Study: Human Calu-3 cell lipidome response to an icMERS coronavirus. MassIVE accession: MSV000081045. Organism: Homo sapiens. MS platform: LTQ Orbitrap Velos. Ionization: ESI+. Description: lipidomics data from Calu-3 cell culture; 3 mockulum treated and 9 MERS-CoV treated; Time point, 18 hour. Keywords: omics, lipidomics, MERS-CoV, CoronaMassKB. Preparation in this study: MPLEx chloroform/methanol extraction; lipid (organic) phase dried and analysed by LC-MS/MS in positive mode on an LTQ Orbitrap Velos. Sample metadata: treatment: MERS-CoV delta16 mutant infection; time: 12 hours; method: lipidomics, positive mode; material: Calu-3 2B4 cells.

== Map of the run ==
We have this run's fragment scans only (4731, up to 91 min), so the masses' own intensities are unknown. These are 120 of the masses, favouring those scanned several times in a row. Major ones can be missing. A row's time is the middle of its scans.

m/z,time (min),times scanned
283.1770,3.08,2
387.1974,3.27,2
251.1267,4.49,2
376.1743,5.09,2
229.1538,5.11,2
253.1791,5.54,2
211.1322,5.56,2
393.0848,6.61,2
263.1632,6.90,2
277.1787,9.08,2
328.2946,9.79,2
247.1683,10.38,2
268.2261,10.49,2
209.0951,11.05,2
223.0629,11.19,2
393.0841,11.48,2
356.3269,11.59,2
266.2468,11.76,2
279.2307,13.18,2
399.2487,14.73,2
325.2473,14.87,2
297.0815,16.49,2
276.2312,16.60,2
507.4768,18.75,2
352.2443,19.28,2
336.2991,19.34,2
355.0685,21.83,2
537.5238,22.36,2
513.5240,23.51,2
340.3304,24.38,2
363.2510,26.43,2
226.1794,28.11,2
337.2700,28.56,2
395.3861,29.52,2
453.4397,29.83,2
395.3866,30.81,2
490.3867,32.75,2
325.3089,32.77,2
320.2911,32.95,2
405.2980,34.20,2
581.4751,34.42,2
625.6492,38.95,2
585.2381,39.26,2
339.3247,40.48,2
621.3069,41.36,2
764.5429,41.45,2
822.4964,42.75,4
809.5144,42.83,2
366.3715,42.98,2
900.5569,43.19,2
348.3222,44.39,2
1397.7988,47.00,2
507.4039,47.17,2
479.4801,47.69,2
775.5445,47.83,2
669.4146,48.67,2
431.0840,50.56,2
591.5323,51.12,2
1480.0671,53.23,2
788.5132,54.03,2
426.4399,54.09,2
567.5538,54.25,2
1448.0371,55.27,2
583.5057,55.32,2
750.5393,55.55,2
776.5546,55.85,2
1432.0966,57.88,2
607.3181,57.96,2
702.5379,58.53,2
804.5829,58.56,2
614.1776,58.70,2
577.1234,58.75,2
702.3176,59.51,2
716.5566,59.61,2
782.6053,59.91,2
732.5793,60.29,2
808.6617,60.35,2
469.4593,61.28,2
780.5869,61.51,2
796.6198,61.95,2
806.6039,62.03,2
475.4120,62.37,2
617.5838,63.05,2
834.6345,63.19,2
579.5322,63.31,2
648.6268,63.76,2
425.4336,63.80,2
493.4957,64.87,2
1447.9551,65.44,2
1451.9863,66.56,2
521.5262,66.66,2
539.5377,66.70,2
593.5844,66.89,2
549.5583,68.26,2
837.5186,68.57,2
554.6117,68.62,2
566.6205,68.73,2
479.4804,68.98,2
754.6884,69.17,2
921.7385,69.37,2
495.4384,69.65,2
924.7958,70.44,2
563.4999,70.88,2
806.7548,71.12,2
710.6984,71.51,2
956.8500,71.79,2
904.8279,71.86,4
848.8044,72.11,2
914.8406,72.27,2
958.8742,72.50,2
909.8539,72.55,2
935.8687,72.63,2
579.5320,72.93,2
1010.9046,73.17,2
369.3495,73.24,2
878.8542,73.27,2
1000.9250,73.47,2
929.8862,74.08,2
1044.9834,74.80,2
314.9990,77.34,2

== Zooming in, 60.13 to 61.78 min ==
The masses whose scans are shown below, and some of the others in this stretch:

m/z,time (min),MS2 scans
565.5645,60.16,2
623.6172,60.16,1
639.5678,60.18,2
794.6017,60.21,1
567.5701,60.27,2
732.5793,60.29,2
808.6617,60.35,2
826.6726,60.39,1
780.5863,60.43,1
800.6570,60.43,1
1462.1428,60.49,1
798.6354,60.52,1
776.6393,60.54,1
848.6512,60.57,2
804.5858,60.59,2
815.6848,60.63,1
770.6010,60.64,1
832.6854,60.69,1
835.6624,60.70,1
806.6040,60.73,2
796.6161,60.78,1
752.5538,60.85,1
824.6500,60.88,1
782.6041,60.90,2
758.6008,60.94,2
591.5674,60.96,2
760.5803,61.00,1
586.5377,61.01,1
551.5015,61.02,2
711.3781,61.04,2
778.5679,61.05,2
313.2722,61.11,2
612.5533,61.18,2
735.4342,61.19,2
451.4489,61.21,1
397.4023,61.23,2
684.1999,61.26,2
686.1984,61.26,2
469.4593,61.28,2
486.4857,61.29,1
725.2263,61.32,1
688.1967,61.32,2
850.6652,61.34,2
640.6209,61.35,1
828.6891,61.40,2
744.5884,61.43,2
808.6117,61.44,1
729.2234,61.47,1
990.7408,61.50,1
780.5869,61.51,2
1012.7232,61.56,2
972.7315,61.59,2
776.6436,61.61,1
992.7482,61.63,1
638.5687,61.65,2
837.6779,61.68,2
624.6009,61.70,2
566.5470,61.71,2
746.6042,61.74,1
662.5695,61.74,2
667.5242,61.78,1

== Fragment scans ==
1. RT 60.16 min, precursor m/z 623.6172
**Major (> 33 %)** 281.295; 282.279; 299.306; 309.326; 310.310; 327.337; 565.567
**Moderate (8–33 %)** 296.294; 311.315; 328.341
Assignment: Tentative composition C38H79N4O2+. This scan alone may not settle the call.
Peak formulas, by exact mass:
m/z 281.295 C18H37N2+
m/z 282.279 C18H36NO+
m/z 296.294 C19H38NO+
m/z 299.306 C18H39N2O+
m/z 309.326 C20H41N2+
m/z 310.310 C20H40NO+
m/z 327.337 C20H43N2O+
m/z 565.567 C36H73N2O2+ loss of C2H6N2
Candidates for C38H78N4O2 [M+H]+, with the chance of each:
27% CCCCCCCCCCCCCCCC(=O)NCCNCCNCCNC(=O)CCCCCCCCCCCCCCC
73% not listed

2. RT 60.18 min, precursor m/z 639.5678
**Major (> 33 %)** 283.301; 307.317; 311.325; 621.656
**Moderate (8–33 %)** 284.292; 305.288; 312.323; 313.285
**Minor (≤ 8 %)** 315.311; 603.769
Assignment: Tentative composition C43H75O3+. This scan alone may not settle the call. Some main peaks are unassigned, so the spectrum may be mixed.

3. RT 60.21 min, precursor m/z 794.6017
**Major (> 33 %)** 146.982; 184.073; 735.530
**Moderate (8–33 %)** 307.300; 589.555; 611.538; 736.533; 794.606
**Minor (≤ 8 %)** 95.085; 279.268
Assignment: A weak lead: PC O-36:2, C44H86NO7P, [M+Na]+.
Peak formulas, by exact mass:
m/z 95.085 C7H11+
m/z 146.982 C2H5NaO4P+
m/z 279.268 C19H35O+
m/z 307.300 C21H39O+
m/z 735.530 C41H77NaO7P+ loss of C3H9N
m/z 794.606 C44H86NNaO7P+ precursor

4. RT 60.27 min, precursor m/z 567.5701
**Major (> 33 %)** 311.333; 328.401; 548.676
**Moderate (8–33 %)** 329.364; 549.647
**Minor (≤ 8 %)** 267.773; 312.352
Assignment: Tentative composition C36H73N2O2+. What was isolated is the M+2 isotope of that ion.

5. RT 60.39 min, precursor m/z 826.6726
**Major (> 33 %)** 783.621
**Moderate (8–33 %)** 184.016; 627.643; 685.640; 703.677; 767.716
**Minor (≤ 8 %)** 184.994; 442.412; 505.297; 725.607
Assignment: A weak lead: HexCer 42:1;O4, C48H93NO10, [M+H-H2O]+. This scan alone may not settle the call.
Peak formulas, by exact mass:
m/z 627.643 C44H83O+ loss of C4H9NO8
m/z 725.607 C47H81O5+
m/z 783.621 C45H85NO9+•

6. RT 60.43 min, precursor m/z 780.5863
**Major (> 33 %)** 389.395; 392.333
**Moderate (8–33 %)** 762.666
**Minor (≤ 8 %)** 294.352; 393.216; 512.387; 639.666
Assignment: Tentative composition C45H83NO7P+.

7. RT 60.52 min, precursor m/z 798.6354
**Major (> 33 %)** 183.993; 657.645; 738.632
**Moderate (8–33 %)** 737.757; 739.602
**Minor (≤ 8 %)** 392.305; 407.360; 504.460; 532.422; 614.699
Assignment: Tentative composition C46H89NO7P+. This scan alone may not settle the call.

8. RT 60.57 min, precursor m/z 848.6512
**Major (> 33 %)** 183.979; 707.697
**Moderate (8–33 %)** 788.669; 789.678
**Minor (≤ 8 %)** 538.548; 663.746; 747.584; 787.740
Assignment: Tentative composition C48H91NNaO9+. This scan alone may not settle the call.

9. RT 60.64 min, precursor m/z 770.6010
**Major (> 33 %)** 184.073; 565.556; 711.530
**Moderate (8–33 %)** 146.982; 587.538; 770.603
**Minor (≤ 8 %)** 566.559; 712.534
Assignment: Tentative composition C42H86NNaO7P+. Class: Glycerophospholipids.
Peak formulas, by exact mass:
m/z 146.982 C2H5NaO4P+
m/z 565.556 C37H73O3+
m/z 711.530 C39H77NaO7P+ loss of C3H9N
m/z 770.603 C42H86NNaO7P+ precursor

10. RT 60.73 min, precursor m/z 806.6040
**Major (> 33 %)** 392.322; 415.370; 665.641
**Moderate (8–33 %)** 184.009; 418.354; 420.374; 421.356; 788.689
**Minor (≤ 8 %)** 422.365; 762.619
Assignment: Composition C47H85NO7P+; not identified further. This scan alone may not settle the call.

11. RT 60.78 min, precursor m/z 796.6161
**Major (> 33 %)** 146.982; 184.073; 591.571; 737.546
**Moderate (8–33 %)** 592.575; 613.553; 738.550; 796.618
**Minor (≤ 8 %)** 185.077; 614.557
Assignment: Tentative composition C44H88NNaO7P+. Class: Glycerophospholipids.
Peak formulas, by exact mass:
m/z 146.982 C2H5NaO4P+
m/z 591.571 C39H75O3+
m/z 737.546 C41H79NaO7P+ loss of C3H9N
m/z 796.618 C44H88NNaO7P+ precursor

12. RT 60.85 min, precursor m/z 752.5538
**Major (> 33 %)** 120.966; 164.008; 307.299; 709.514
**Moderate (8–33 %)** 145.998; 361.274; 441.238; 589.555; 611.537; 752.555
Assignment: Tentative composition C41H80NNaO7P+. Another ion of the same compound would help confirm this.
Peak formulas, by exact mass:
m/z 145.998 C2H6NNaO3P+
m/z 164.008 C2H8NNaO4P+
m/z 307.299 C21H39O+
m/z 361.274 C23H37O3+
m/z 441.238 C21H39NaO6P+
m/z 611.537 C39H72NaO3+ loss of C2H8NO4P
m/z 709.514 C39H75NaO7P+ loss of C2H5N
m/z 752.555 C41H80NNaO7P+ precursor

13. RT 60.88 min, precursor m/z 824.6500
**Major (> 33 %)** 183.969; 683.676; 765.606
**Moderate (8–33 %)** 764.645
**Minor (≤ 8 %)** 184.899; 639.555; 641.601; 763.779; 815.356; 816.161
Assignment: Tentative composition C48H91NO7P+. This scan alone may not settle the call.

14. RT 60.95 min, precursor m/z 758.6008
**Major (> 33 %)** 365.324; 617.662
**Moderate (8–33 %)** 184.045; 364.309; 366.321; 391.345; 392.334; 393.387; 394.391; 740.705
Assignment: Tentative composition C43H85NO7P+. This scan alone may not settle the call. Some main peaks are unassigned, so the spectrum may be mixed.

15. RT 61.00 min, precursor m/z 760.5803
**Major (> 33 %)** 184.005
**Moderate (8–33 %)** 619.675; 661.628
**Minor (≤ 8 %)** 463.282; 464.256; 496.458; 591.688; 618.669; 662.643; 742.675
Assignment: Tentative composition C42H83NO8P+. This scan alone may not settle the call. Some main peaks are unassigned, so the spectrum may be mixed.

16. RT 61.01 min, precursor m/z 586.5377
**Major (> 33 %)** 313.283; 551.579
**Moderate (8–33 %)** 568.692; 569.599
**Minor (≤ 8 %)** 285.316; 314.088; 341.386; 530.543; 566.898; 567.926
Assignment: Composition C35H72NO5+; not identified further. This scan alone may not settle the call. Some main peaks are unassigned, so the spectrum may be mixed.

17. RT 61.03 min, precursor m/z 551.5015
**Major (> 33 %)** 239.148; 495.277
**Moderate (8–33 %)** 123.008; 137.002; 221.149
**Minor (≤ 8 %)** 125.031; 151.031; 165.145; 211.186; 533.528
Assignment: Composition C35H67O4+; not identified further. This scan alone may not settle the call.

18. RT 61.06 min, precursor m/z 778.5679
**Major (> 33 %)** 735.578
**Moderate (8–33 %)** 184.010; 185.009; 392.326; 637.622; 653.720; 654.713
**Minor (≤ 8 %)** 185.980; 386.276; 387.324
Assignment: Tentative composition C43H82NNaO7P+. This scan alone may not settle the call. Some main peaks are unassigned, so the spectrum may be mixed.

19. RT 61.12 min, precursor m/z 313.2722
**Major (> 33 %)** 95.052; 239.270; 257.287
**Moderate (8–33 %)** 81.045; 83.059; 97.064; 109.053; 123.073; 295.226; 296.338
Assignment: Tentative composition C19H37O3+. This scan alone may not settle the call. Some main peaks are unassigned, so the spectrum may be mixed.

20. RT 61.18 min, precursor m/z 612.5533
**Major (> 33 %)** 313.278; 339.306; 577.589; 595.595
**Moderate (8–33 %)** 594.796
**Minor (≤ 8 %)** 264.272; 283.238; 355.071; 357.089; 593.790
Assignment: Tentative composition C37H74NO5+. This scan alone may not settle the call. Some main peaks are unassigned, so the spectrum may be mixed.

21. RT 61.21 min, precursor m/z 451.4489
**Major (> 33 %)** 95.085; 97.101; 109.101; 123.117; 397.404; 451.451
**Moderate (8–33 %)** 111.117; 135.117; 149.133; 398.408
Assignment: Tentative composition C30H59O2+. Another ion of the same compound would help confirm this.
Peak formulas, by exact mass:
m/z 95.085 C7H11+
m/z 97.101 C7H13+
m/z 109.101 C8H13+
m/z 111.117 C8H15+
m/z 123.117 C9H15+
m/z 135.117 C10H15+
m/z 149.133 C11H17+
m/z 397.404 C26H53O2+ loss of C4H6
m/z 451.451 C30H59O2+ precursor

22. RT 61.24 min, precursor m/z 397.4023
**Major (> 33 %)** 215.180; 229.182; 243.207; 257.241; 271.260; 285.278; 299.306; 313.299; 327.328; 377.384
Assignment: Tentative composition C26H53O2+. Some main peaks are unassigned, so the spectrum may be mixed.

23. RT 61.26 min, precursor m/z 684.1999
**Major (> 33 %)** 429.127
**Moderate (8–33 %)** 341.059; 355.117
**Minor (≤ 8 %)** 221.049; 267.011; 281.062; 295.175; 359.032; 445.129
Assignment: Likely siloxane background ion. This scan alone may not settle the call.

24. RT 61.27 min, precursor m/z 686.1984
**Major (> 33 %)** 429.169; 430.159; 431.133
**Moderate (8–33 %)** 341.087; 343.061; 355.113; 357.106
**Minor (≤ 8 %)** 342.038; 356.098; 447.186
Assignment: Likely siloxane background ion. This scan alone may not settle the call.

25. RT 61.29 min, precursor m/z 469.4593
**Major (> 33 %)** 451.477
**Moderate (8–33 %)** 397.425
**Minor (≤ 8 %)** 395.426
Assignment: Tentative composition C30H61O3+. Some main peaks are unassigned, so the spectrum may be mixed.

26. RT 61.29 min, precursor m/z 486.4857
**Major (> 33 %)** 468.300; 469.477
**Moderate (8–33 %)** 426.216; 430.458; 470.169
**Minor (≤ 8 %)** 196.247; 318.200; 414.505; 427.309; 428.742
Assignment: Tentative composition C30H64NO3+.

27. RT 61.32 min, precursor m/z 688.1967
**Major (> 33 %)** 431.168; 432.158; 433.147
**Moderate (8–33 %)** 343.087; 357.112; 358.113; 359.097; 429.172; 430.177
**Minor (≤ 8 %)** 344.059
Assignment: Tentative formulas, best first: C34H35NNaO13+ 0.20.

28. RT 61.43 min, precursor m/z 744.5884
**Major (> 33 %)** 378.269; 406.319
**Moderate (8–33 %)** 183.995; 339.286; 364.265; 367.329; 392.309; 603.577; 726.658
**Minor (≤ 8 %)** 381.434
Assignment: Tentative composition C42H83NO7P+. Class: Glycerophospholipids.

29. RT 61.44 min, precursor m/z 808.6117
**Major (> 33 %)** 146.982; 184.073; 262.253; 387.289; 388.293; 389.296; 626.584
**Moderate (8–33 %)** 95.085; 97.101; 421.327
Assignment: Fragments with one fitting formula: 97.101 C7H13+, 95.085 C7H11+.

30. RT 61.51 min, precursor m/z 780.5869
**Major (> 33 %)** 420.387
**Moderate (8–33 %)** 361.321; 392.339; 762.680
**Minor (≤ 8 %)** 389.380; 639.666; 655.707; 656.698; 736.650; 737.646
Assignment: Composition C45H83NO7P+; not identified further. Class: Glycerophospholipids. This scan alone may not settle the call.

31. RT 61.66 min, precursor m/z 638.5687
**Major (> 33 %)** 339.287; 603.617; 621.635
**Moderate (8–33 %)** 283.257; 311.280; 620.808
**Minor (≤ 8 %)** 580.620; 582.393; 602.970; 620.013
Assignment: Composition C39H76NO5+; not identified further. This scan alone may not settle the call. Some main peaks are unassigned, so the spectrum may be mixed.

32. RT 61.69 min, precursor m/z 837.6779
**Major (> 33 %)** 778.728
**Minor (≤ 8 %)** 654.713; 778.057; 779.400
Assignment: Composition C47H95N2NaO6P+; not identified further. This scan alone may not settle the call. Some main peaks are unassigned, so the spectrum may be mixed.

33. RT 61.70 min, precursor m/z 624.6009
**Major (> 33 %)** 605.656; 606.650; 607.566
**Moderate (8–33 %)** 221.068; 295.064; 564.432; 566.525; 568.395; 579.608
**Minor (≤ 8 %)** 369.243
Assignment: Likely siloxane background ion. This scan alone may not settle the call.

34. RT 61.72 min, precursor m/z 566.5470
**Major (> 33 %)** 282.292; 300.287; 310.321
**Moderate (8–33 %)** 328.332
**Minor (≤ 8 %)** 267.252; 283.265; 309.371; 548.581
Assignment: Composition C36H72NO3+; not identified further. Class: Fatty Acyls. This scan alone may not settle the call.

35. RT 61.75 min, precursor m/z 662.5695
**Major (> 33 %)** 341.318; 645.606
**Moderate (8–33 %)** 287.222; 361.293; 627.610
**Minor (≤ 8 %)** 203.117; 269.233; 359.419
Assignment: Tentative composition C41H76NO5+.

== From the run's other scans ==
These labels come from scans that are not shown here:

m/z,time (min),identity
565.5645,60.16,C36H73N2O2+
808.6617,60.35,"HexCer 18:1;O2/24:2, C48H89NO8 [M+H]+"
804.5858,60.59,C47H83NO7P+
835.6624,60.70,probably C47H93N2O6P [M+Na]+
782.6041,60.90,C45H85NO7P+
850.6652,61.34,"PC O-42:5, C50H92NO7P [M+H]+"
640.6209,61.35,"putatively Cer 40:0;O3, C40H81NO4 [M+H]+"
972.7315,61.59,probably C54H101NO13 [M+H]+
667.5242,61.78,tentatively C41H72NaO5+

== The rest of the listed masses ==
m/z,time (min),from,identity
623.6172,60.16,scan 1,tentatively C38H79N4O2+
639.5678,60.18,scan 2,tentatively C43H75O3+ (the spectrum may be mixed)
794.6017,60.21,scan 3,"tentatively PC O-36:2, C44H86NO7P [M+Na]+"
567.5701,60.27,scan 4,perhaps an isotope peak of C36H73N2O2+
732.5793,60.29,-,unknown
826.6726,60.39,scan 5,"tentatively HexCer 42:1;O4, C48H93NO10 [M+H-H2O]+"
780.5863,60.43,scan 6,tentatively C45H83NO7P+
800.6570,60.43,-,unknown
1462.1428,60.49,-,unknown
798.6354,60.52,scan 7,tentatively C46H89NO7P+
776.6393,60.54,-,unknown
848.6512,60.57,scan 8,tentatively C48H91NNaO9+
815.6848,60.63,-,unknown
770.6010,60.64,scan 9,tentatively C42H86NNaO7P+
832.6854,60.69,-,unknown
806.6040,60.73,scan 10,probably C47H85NO7P+
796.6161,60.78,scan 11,tentatively C44H88NNaO7P+
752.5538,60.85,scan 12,tentatively C41H80NNaO7P+
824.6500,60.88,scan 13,tentatively C48H91NO7P+
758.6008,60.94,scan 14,tentatively C43H85NO7P+ (the spectrum may be mixed)
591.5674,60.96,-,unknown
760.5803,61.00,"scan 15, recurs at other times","tentatively C42H83NO8P+ (the spectrum may be mixed) (perhaps background, or a peak's tail)"
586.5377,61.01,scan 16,probably C35H72NO5+ (the spectrum may be mixed)
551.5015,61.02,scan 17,probably C35H67O4+
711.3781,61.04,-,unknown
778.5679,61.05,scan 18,tentatively C43H82NNaO7P+ (the spectrum may be mixed)
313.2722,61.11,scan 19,tentatively C19H37O3+ (the spectrum may be mixed)
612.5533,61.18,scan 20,tentatively C37H74NO5+ (the spectrum may be mixed)
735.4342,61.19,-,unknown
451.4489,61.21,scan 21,tentatively C30H59O2+
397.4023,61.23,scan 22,tentatively C26H53O2+ (the spectrum may be mixed)
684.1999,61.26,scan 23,probably a siloxane background ion
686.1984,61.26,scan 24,probably a siloxane background ion
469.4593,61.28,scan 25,tentatively C30H61O3+ (the spectrum may be mixed)
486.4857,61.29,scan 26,tentatively C30H64NO3+
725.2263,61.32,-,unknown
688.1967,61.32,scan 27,unknown
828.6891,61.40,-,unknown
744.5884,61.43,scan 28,tentatively C42H83NO7P+
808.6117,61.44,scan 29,unknown
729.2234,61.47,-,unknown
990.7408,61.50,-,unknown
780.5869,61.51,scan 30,probably C45H83NO7P+
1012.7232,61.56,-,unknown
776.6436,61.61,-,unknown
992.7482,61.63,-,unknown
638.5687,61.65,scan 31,probably C39H76NO5+ (the spectrum may be mixed)
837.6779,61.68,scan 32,probably C47H95N2NaO6P+ (the spectrum may be mixed)
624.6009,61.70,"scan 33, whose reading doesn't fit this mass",unknown
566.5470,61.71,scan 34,probably C36H72NO3+
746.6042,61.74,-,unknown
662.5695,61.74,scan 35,tentatively C41H76NO5+